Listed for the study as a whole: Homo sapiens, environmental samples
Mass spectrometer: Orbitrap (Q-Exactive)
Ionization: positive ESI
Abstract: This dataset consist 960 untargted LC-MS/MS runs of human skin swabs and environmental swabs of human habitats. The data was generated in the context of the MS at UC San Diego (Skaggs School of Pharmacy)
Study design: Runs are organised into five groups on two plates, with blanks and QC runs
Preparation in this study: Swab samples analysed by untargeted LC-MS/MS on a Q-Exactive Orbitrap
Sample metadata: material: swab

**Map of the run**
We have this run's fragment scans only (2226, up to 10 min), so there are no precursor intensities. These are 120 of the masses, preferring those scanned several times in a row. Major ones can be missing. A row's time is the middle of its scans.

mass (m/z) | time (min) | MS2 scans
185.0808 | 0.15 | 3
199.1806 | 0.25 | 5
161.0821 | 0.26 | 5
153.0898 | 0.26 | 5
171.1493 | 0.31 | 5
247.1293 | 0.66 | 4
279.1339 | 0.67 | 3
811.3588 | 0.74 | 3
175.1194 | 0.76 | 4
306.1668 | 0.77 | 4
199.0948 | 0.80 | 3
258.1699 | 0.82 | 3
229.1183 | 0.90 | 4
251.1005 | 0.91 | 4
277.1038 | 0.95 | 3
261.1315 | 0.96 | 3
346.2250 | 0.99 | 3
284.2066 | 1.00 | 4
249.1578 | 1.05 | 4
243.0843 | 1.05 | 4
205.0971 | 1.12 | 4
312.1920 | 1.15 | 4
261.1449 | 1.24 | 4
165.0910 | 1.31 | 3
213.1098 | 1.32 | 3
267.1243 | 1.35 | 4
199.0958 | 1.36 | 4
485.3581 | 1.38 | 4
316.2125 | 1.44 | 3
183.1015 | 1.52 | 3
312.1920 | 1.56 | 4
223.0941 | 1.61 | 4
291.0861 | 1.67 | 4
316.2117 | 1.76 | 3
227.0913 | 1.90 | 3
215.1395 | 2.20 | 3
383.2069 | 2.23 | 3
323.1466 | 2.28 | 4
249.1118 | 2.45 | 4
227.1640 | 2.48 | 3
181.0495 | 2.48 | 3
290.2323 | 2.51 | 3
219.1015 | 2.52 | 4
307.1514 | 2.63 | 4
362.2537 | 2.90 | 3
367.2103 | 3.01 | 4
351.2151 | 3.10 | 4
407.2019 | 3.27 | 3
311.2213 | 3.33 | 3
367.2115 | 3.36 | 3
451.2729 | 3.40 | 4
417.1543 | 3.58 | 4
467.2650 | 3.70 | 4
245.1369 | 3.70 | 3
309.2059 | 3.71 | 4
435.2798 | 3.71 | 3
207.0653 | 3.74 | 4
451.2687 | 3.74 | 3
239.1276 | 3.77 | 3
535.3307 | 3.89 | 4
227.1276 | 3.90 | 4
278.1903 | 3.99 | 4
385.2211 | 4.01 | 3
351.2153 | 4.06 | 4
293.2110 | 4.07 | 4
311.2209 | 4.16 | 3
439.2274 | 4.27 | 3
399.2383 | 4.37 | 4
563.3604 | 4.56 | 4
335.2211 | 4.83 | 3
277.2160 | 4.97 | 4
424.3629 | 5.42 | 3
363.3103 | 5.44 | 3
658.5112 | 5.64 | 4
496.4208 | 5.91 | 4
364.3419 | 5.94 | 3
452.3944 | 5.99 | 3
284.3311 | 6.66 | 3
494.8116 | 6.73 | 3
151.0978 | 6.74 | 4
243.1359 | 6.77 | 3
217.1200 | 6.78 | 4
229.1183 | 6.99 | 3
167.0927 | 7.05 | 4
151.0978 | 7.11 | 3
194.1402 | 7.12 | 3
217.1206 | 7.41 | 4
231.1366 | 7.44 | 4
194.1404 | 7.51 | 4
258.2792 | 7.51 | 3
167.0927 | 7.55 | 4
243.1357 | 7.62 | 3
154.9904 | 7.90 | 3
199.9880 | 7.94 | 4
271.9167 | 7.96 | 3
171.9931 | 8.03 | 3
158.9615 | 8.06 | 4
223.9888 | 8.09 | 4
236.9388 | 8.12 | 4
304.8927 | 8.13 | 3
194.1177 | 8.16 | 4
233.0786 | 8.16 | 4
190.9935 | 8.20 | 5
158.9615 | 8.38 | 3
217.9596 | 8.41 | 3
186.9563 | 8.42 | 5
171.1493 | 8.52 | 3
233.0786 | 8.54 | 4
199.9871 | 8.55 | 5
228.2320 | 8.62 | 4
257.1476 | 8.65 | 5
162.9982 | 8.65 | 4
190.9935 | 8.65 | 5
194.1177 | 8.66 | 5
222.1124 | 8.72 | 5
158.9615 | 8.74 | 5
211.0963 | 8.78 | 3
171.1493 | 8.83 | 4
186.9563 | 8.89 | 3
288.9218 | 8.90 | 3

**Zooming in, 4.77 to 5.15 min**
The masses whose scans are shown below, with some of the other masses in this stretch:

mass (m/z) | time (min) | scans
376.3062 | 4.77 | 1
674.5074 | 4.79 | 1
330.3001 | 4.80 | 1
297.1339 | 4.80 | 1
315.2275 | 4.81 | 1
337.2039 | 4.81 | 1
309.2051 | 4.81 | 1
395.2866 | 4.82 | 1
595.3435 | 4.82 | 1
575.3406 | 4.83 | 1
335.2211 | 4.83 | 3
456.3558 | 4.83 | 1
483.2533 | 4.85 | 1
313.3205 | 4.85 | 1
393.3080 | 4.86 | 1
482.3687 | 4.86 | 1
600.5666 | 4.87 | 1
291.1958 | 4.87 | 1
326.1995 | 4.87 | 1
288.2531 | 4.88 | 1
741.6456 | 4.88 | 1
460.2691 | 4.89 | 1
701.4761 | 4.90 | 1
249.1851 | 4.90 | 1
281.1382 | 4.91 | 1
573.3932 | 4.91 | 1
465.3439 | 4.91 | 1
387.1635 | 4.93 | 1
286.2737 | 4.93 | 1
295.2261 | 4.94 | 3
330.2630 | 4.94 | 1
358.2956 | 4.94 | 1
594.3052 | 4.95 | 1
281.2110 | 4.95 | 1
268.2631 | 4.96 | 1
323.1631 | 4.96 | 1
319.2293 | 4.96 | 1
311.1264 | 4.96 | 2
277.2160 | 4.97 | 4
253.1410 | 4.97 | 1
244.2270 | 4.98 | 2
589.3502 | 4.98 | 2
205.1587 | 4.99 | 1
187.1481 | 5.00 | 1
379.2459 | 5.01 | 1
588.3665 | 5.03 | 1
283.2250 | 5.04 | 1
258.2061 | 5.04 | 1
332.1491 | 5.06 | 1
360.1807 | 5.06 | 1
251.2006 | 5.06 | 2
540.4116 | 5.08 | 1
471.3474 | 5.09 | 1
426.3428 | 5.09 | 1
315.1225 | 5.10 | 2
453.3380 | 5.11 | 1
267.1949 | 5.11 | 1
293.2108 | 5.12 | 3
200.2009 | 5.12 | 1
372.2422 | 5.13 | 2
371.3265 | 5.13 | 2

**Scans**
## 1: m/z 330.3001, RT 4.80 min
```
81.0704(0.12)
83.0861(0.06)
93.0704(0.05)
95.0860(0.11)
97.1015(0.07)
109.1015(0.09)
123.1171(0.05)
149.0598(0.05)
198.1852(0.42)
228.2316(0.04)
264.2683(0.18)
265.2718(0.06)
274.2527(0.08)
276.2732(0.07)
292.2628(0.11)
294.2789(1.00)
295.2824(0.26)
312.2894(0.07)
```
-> Likely formula C19H39NO3 ([M+H]+, ion C19H40NO3+).
Peaks: 81.0704 C6H9+; 83.0861 C6H11+; 93.0704 C7H9+; 95.0860 C7H11+; 97.1015 C7H13+; 109.1015 C8H13+; 123.1171 C9H15+; 198.1852 C12H24NO+; 264.2683 C18H34N+; 294.2789 C19H36NO+ (loss of 2 H2O); 312.2894 C19H38NO2+ (loss of H2O)
Candidates for C19H39NO3 [M+H]+, with the chance of each: Penaresidin A, CCC(C)C(O)CCCCCCCCCCC1NC(CO)C1O 0.05; CCC(C)CC(O)CCCCCCCCCC1NC(CO)C1O 0.03; not listed 0.92

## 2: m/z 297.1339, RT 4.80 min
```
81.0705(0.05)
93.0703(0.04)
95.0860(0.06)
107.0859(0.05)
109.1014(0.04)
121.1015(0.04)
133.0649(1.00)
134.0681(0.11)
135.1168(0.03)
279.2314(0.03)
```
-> Likely formula C15H20O6 ([M+H]+, ion C15H21O6+).
Peaks: 81.0705 C6H9+; 95.0860 C7H11+; 107.0859 C8H11+; 133.0649 C9H9O+

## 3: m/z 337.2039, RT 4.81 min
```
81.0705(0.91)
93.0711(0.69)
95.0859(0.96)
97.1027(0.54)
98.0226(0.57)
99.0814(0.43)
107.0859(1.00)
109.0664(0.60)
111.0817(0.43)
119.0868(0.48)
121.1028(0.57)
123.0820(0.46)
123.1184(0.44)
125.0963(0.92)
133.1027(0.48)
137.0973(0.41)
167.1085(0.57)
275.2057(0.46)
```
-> Low-mass fragments fit 125.0963 C8H13O+, 107.0859 C8H11+, 95.0859 C7H11+, 81.0705 C6H9+. No formula scored well. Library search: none.

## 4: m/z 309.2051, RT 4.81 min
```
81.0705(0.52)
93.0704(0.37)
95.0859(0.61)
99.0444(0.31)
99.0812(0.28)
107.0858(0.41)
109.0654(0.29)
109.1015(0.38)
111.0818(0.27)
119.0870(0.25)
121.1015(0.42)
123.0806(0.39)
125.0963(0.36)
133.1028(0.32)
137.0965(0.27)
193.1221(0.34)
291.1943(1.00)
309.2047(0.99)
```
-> The ion is C18H29O4+. A better scan would help confirm this.

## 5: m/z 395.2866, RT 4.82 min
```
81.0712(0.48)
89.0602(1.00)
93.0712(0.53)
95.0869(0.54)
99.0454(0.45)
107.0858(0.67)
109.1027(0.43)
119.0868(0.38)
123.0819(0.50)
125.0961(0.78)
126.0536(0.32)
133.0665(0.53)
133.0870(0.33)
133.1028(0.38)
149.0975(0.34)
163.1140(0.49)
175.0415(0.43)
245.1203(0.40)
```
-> Low-mass fragments fit 125.0961 C8H13O+, 107.0858 C8H11+, 89.0602 C4H9O2+. No formula scored well. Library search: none.

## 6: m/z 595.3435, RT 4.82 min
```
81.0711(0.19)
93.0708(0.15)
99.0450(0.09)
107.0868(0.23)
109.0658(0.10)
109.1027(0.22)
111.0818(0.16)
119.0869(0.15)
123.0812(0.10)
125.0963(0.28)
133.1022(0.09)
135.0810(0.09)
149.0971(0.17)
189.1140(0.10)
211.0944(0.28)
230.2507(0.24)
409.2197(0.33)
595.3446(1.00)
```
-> Low-mass fragments fit 135.0810 C9H11O+, 125.0963 C8H13O+, 123.0812 C8H11O+. No formula scored well. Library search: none.

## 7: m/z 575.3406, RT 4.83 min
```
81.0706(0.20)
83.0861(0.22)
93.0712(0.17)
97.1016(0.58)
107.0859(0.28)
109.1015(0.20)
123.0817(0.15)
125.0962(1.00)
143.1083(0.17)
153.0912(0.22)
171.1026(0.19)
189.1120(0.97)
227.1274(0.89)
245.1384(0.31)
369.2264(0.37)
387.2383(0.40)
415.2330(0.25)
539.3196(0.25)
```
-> Best ion formula, uncertain: C29H51O11+.
Peaks: 81.0706 C6H9+; 83.0861 C6H11+; 97.1016 C7H13+; 107.0859 C8H11+; 109.1015 C8H13+; 125.0962 C8H13O+; 153.0912 C9H13O2+; 171.1026 C9H15O3+; 189.1120 C9H17O4+; 227.1274 C12H19O4+; 245.1384 C12H21O5+; 369.2264 C20H33O6+; 387.2383 C20H35O7+; 415.2330 C21H35O8+

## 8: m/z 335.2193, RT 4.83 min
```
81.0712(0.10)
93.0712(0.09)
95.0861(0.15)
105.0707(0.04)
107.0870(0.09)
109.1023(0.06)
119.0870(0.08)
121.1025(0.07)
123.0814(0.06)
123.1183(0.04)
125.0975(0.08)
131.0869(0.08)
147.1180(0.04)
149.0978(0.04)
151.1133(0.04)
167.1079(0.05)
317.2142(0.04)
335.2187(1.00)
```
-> Best ion formula, uncertain: C18H32NaO4+. A better scan would help confirm this.

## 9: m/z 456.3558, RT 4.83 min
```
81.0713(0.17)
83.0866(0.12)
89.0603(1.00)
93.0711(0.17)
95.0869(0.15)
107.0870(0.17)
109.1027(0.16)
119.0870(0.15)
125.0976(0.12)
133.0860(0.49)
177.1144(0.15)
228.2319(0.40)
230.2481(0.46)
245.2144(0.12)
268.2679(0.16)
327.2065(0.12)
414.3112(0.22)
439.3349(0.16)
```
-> Precursor loses C3H6 to 414.3112. Low-mass fragments fit 133.0860 C6H13O3+, 89.0603 C4H9O2+. No formula scored well. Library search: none.

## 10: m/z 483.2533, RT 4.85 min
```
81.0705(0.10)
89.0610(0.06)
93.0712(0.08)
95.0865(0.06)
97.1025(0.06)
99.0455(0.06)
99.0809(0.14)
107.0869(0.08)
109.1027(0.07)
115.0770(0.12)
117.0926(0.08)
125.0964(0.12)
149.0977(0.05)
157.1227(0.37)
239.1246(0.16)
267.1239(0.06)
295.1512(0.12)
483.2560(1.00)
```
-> Low-mass fragments fit 157.1227 C9H17O2+, 125.0964 C8H13O+, 99.0809 C6H11O+, 81.0705 C6H9+. No formula scored well. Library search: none.

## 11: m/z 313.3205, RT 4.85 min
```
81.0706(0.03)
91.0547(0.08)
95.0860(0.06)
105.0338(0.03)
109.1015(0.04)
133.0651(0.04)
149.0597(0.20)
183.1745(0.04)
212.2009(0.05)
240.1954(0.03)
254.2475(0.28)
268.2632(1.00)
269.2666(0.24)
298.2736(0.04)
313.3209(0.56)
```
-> Best ion formula, uncertain: C19H41N2O+. A better scan would help confirm this.
Peaks: 91.0547 C7H7+; 95.0860 C7H11+; 109.1015 C8H13+; 212.2009 C13H26NO+; 254.2475 C16H32NO+ (loss of C3H9N); 268.2632 C17H34NO+ (loss of C2H7N); 313.3209 C19H41N2O+ (precursor)
Candidates for C19H40N2O [M+H]+, with the chance of each: N-[3-(dimethylamino)propyl]tetradecanamide, CCCCCCCCCCCCCC(=O)NCCCN(C)C 0.43; not listed 0.57

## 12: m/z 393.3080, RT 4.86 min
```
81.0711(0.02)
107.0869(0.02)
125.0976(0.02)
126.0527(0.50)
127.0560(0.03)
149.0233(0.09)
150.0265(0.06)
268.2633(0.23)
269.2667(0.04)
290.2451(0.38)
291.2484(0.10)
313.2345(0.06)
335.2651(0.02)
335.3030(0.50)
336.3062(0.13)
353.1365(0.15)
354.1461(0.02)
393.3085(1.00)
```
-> Likely formula C21H42N2O3 ([M+Na]+, ion C21H42N2NaO3+). Another ion of the same compound would help confirm this.
Peaks: 126.0527 C4H9NNaO2+; 268.2633 C17H34NO+; 290.2451 C17H33NNaO+; 335.3030 C19H40N2NaO+ (loss of C2H2O2); 393.3085 C21H42N2NaO3+ (precursor)

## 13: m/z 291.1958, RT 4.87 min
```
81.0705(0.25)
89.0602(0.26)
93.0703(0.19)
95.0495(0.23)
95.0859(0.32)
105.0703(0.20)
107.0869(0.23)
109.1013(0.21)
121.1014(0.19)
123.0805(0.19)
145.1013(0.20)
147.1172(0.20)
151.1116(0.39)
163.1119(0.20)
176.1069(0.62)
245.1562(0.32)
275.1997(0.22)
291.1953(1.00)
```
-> The ion is C18H27O3+.

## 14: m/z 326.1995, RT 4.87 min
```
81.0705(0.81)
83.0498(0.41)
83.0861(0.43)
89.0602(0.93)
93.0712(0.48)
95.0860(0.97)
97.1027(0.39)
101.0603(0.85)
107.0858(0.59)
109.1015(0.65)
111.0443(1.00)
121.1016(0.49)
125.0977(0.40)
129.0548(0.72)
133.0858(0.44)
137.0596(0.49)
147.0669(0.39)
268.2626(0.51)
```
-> Low-mass fragments fit 147.0669 C7H7N4+, 121.1016 C9H13+, 111.0443 C6H7O2+, 109.1015 C8H13+, 107.0858 C8H11+, 101.0603 C5H9O2+, 95.0860 C7H11+, 89.0602 C4H9O2+, 83.0861 C6H11+, 83.0498 C5H7O+, 81.0705 C6H9+. Formula candidates: C14H32NO5S+, score 0.22. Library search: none.

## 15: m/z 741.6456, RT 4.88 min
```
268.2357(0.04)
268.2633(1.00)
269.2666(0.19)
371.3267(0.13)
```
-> Best ion formula, uncertain: C42H85N4O6+.
Peaks: 268.2633 C17H34NO+; 371.3267 C21H43N2O3+

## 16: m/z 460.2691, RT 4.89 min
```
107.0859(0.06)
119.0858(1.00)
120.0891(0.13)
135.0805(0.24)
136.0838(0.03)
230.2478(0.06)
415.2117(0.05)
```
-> Best ion formula, uncertain: C26H38NO6+. A better scan would help confirm this.
Peaks: 107.0859 C8H11+; 119.0858 C9H11+; 135.0805 C9H11O+; 230.2478 C14H32NO+; 415.2117 C24H31O6+ (loss of C2H7N)

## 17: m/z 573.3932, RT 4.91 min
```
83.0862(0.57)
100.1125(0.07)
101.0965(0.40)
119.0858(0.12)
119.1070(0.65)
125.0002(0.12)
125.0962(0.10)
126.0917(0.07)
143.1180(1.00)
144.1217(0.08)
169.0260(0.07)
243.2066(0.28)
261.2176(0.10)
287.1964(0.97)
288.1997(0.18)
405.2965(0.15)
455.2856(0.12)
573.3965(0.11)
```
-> Best ion formula, uncertain: C38H53O4+. Another ion of the same compound would help confirm this. Some main peaks are unassigned, so the spectrum may be mixed.

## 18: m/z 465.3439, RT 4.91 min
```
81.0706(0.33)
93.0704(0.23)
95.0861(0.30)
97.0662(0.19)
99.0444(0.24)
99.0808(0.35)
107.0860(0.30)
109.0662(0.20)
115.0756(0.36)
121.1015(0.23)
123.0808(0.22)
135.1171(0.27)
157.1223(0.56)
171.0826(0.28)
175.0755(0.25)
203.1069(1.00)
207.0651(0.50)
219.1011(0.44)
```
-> Best ion formula, uncertain: C24H49O8+. A better scan would help confirm this.
Peaks: 81.0706 C6H9+; 93.0704 C7H9+; 95.0861 C7H11+; 99.0444 C5H7O2+; 99.0808 C6H11O+; 107.0860 C8H11+; 115.0756 C6H11O2+; 121.1015 C9H13+; 123.0808 C8H11O+; 135.1171 C10H15+; 157.1223 C9H17O2+; 175.0755 C11H11O2+; 203.1069 C13H15O2+; 219.1011 C13H15O3+
Candidates for C24H48O8 [M+H]+, with the chance of each: C=CCOCC(C)OCC(C)OCC(C)OCC(C)OCC(C)OCC(C)OCC(C)O (in silico) 0.10; not listed 0.90

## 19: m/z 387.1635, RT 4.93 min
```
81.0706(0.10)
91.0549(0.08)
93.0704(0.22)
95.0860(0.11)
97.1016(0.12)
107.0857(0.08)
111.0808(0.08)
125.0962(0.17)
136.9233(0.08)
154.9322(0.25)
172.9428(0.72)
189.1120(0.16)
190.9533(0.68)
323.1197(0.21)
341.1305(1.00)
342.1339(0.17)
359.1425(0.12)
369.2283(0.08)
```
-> Low-mass fragments fit 125.0962 C8H13O+, 111.0808 C7H11O+, 107.0857 C8H11+, 97.1016 C7H13+, 95.0860 C7H11+, 93.0704 C7H9+, 91.0549 C7H7+, 81.0706 C6H9+. No formula scored well. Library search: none.

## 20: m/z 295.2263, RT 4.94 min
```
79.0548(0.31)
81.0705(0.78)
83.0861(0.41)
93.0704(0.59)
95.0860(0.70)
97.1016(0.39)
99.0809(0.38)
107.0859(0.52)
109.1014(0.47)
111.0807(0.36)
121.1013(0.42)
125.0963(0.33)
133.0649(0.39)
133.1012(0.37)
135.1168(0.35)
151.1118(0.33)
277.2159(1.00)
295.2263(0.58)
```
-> The ion is C18H31O3+.
Peaks: 79.0548 C6H7+; 81.0705 C6H9+; 83.0861 C6H11+; 93.0704 C7H9+; 95.0860 C7H11+; 97.1016 C7H13+; 99.0809 C6H11O+; 107.0859 C8H11+; 109.1014 C8H13+; 111.0807 C7H11O+; 121.1013 C9H13+; 125.0963 C8H13O+; 133.0649 C9H9O+; 133.1012 C10H13+; 135.1168 C10H15+; 151.1118 C10H15O+; 277.2159 C18H29O2+ (loss of H2O); 295.2263 C18H31O3+ (precursor)

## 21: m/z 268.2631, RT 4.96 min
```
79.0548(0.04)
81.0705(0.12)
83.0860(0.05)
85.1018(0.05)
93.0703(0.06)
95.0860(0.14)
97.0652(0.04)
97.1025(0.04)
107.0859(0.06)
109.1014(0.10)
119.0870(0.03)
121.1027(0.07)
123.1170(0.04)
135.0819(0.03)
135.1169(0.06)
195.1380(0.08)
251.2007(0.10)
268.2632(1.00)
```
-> Best ion formula, uncertain: C17H34NO+. May be an in-source fragment.

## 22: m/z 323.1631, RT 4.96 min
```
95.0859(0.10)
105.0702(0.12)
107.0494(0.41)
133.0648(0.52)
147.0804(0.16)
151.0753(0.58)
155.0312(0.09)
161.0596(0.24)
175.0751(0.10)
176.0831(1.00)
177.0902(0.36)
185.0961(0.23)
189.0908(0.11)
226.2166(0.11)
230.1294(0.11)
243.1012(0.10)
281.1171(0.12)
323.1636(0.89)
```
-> Precursor loses C3H6 to 281.1171. Low-mass fragments fit 107.0494 C7H7O+, 105.0702 C8H9+, 95.0859 C7H11+. Formula candidates: C21H23O3+, score 0.38. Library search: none.

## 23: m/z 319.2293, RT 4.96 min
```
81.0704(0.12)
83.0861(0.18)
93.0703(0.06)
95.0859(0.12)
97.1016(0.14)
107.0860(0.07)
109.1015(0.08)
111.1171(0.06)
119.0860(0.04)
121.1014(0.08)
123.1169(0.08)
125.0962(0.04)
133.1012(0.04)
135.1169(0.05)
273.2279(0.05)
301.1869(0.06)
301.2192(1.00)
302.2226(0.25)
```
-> Precursor loses H2O to 301.2192. Formula candidates: C17H35O3S+, score 0.84. If right, neutral C17H34O3S, [M+H]+. If C17H35O3S+: fragment formulas: 301.2192 C17H33O2S+, 135.1169 C10H15+, 133.1012 C10H13+, 125.0962 C8H13O+, 123.1169 C9H15+, 121.1014 C9H13+, 119.0860 C9H11+, 111.1171 C8H15+, 109.1015 C8H13+, 107.0860 C8H11+, 97.1016 C7H13+, 95.0859 C7H11+, 93.0703 C7H9+, 83.0861 C6H11+, 81.0704 C6H9+. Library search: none.

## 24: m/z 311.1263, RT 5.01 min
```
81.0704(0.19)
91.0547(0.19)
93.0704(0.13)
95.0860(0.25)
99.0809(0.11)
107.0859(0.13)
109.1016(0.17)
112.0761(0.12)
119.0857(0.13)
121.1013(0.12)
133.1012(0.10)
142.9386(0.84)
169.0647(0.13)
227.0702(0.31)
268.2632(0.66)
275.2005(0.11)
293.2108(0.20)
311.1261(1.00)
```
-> Low-mass fragments fit 133.1012 C10H13+, 121.1013 C9H13+, 119.0857 C9H11+, 112.0761 C6H10NO+, 109.1016 C8H13+, 107.0859 C8H11+, 99.0809 C6H11O+, 95.0860 C7H11+, 93.0704 C7H9+, 91.0547 C7H7+, 81.0704 C6H9+. No formula scored well. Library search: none.

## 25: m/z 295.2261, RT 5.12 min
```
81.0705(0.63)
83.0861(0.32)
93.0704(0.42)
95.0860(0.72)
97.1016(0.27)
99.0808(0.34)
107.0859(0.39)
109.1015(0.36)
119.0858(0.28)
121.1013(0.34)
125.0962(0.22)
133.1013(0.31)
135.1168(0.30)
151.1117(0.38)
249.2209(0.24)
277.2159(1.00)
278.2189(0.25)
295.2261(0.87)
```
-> The ion is C18H31O3+.
Peaks: 81.0705 C6H9+; 83.0861 C6H11+; 93.0704 C7H9+; 95.0860 C7H11+; 97.1016 C7H13+; 99.0808 C6H11O+; 107.0859 C8H11+; 109.1015 C8H13+; 119.0858 C9H11+; 121.1013 C9H13+; 125.0962 C8H13O+; 133.1013 C10H13+; 135.1168 C10H15+; 151.1117 C10H15O+; 249.2209 C17H29O+ (loss of CH2O2); 277.2159 C18H29O2+ (loss of H2O); 295.2261 C18H31O3+ (precursor)

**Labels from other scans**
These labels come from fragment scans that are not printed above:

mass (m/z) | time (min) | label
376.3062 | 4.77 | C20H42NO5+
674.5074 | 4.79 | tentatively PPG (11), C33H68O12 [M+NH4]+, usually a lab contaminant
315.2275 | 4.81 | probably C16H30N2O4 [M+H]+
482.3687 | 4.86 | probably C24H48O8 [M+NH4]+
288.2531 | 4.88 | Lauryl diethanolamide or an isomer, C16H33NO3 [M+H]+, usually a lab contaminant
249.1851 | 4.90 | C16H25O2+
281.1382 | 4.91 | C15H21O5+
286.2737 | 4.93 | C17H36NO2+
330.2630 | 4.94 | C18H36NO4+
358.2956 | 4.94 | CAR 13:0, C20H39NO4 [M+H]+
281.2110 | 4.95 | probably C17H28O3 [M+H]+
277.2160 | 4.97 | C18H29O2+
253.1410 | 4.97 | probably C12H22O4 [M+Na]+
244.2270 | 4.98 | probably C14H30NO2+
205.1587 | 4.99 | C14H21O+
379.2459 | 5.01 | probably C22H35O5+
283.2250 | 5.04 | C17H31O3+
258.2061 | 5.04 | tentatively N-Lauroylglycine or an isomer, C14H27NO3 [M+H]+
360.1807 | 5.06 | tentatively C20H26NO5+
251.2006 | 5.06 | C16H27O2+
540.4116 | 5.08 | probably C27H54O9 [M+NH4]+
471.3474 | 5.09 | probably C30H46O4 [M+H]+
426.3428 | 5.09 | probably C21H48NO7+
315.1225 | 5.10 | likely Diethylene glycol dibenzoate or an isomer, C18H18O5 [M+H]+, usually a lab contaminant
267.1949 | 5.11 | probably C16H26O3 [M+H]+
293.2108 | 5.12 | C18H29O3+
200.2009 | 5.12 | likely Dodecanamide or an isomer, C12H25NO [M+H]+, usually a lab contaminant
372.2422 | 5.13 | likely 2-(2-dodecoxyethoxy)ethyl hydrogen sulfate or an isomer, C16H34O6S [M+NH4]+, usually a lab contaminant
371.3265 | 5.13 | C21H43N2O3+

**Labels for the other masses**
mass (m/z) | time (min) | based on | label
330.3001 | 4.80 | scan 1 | probably C19H39NO3 [M+H]+
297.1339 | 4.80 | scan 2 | probably C15H20O6 [M+H]+
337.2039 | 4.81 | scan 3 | not assigned
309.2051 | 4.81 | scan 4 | probably C18H29O4+
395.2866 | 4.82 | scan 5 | not assigned
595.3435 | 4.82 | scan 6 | not assigned
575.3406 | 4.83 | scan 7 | tentatively C29H51O11+
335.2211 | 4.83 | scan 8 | tentatively C18H32NaO4+
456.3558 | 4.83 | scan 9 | not assigned
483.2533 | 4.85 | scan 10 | not assigned
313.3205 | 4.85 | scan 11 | tentatively C19H41N2O+
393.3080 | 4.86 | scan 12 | probably C21H42N2O3 [M+Na]+
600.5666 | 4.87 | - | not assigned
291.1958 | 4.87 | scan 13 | probably C18H27O3+
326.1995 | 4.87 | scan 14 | not assigned
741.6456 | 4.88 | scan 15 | tentatively C42H85N4O6+
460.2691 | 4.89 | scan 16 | tentatively C26H38NO6+
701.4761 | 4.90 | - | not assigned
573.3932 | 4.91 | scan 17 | tentatively C38H53O4+ (the spectrum may be mixed)
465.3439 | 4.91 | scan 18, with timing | probably [M+H]+ of the molecule that gives 482.3687 (C24H48O8)
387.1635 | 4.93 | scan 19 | not assigned
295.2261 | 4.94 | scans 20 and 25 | C18H31O3+
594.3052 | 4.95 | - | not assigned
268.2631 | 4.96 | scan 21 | tentatively C17H34NO+
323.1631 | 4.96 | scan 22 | not assigned
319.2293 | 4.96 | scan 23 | not assigned
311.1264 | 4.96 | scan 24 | not assigned
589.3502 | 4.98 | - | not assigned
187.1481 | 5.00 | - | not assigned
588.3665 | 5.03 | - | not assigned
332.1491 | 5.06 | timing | probably [M+NH4]+ of the molecule that gives 315.1225 (likely Diethylene glycol dibenzoate or an isomer), usually a lab contaminant
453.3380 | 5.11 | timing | probably [M+H-H2O]+ of the molecule that gives 471.3474 (C30H46O4)

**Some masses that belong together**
- At 4.86 min, 2 masses probably come from one molecule, C24H48O8: 482.3687 [M+NH4]+ and 465.3439 [M+H]+.
- At 5.09 min, 2 masses probably come from one molecule, C30H46O4: 471.3474 [M+H]+ and 453.3380 [M+H-H2O]+.
- At 5.10 min, 2 masses probably come from one molecule, likely Diethylene glycol dibenzoate or an isomer (C18H18O5), usually a lab contaminant: 315.1225 [M+H]+ and 332.1491 [M+NH4]+.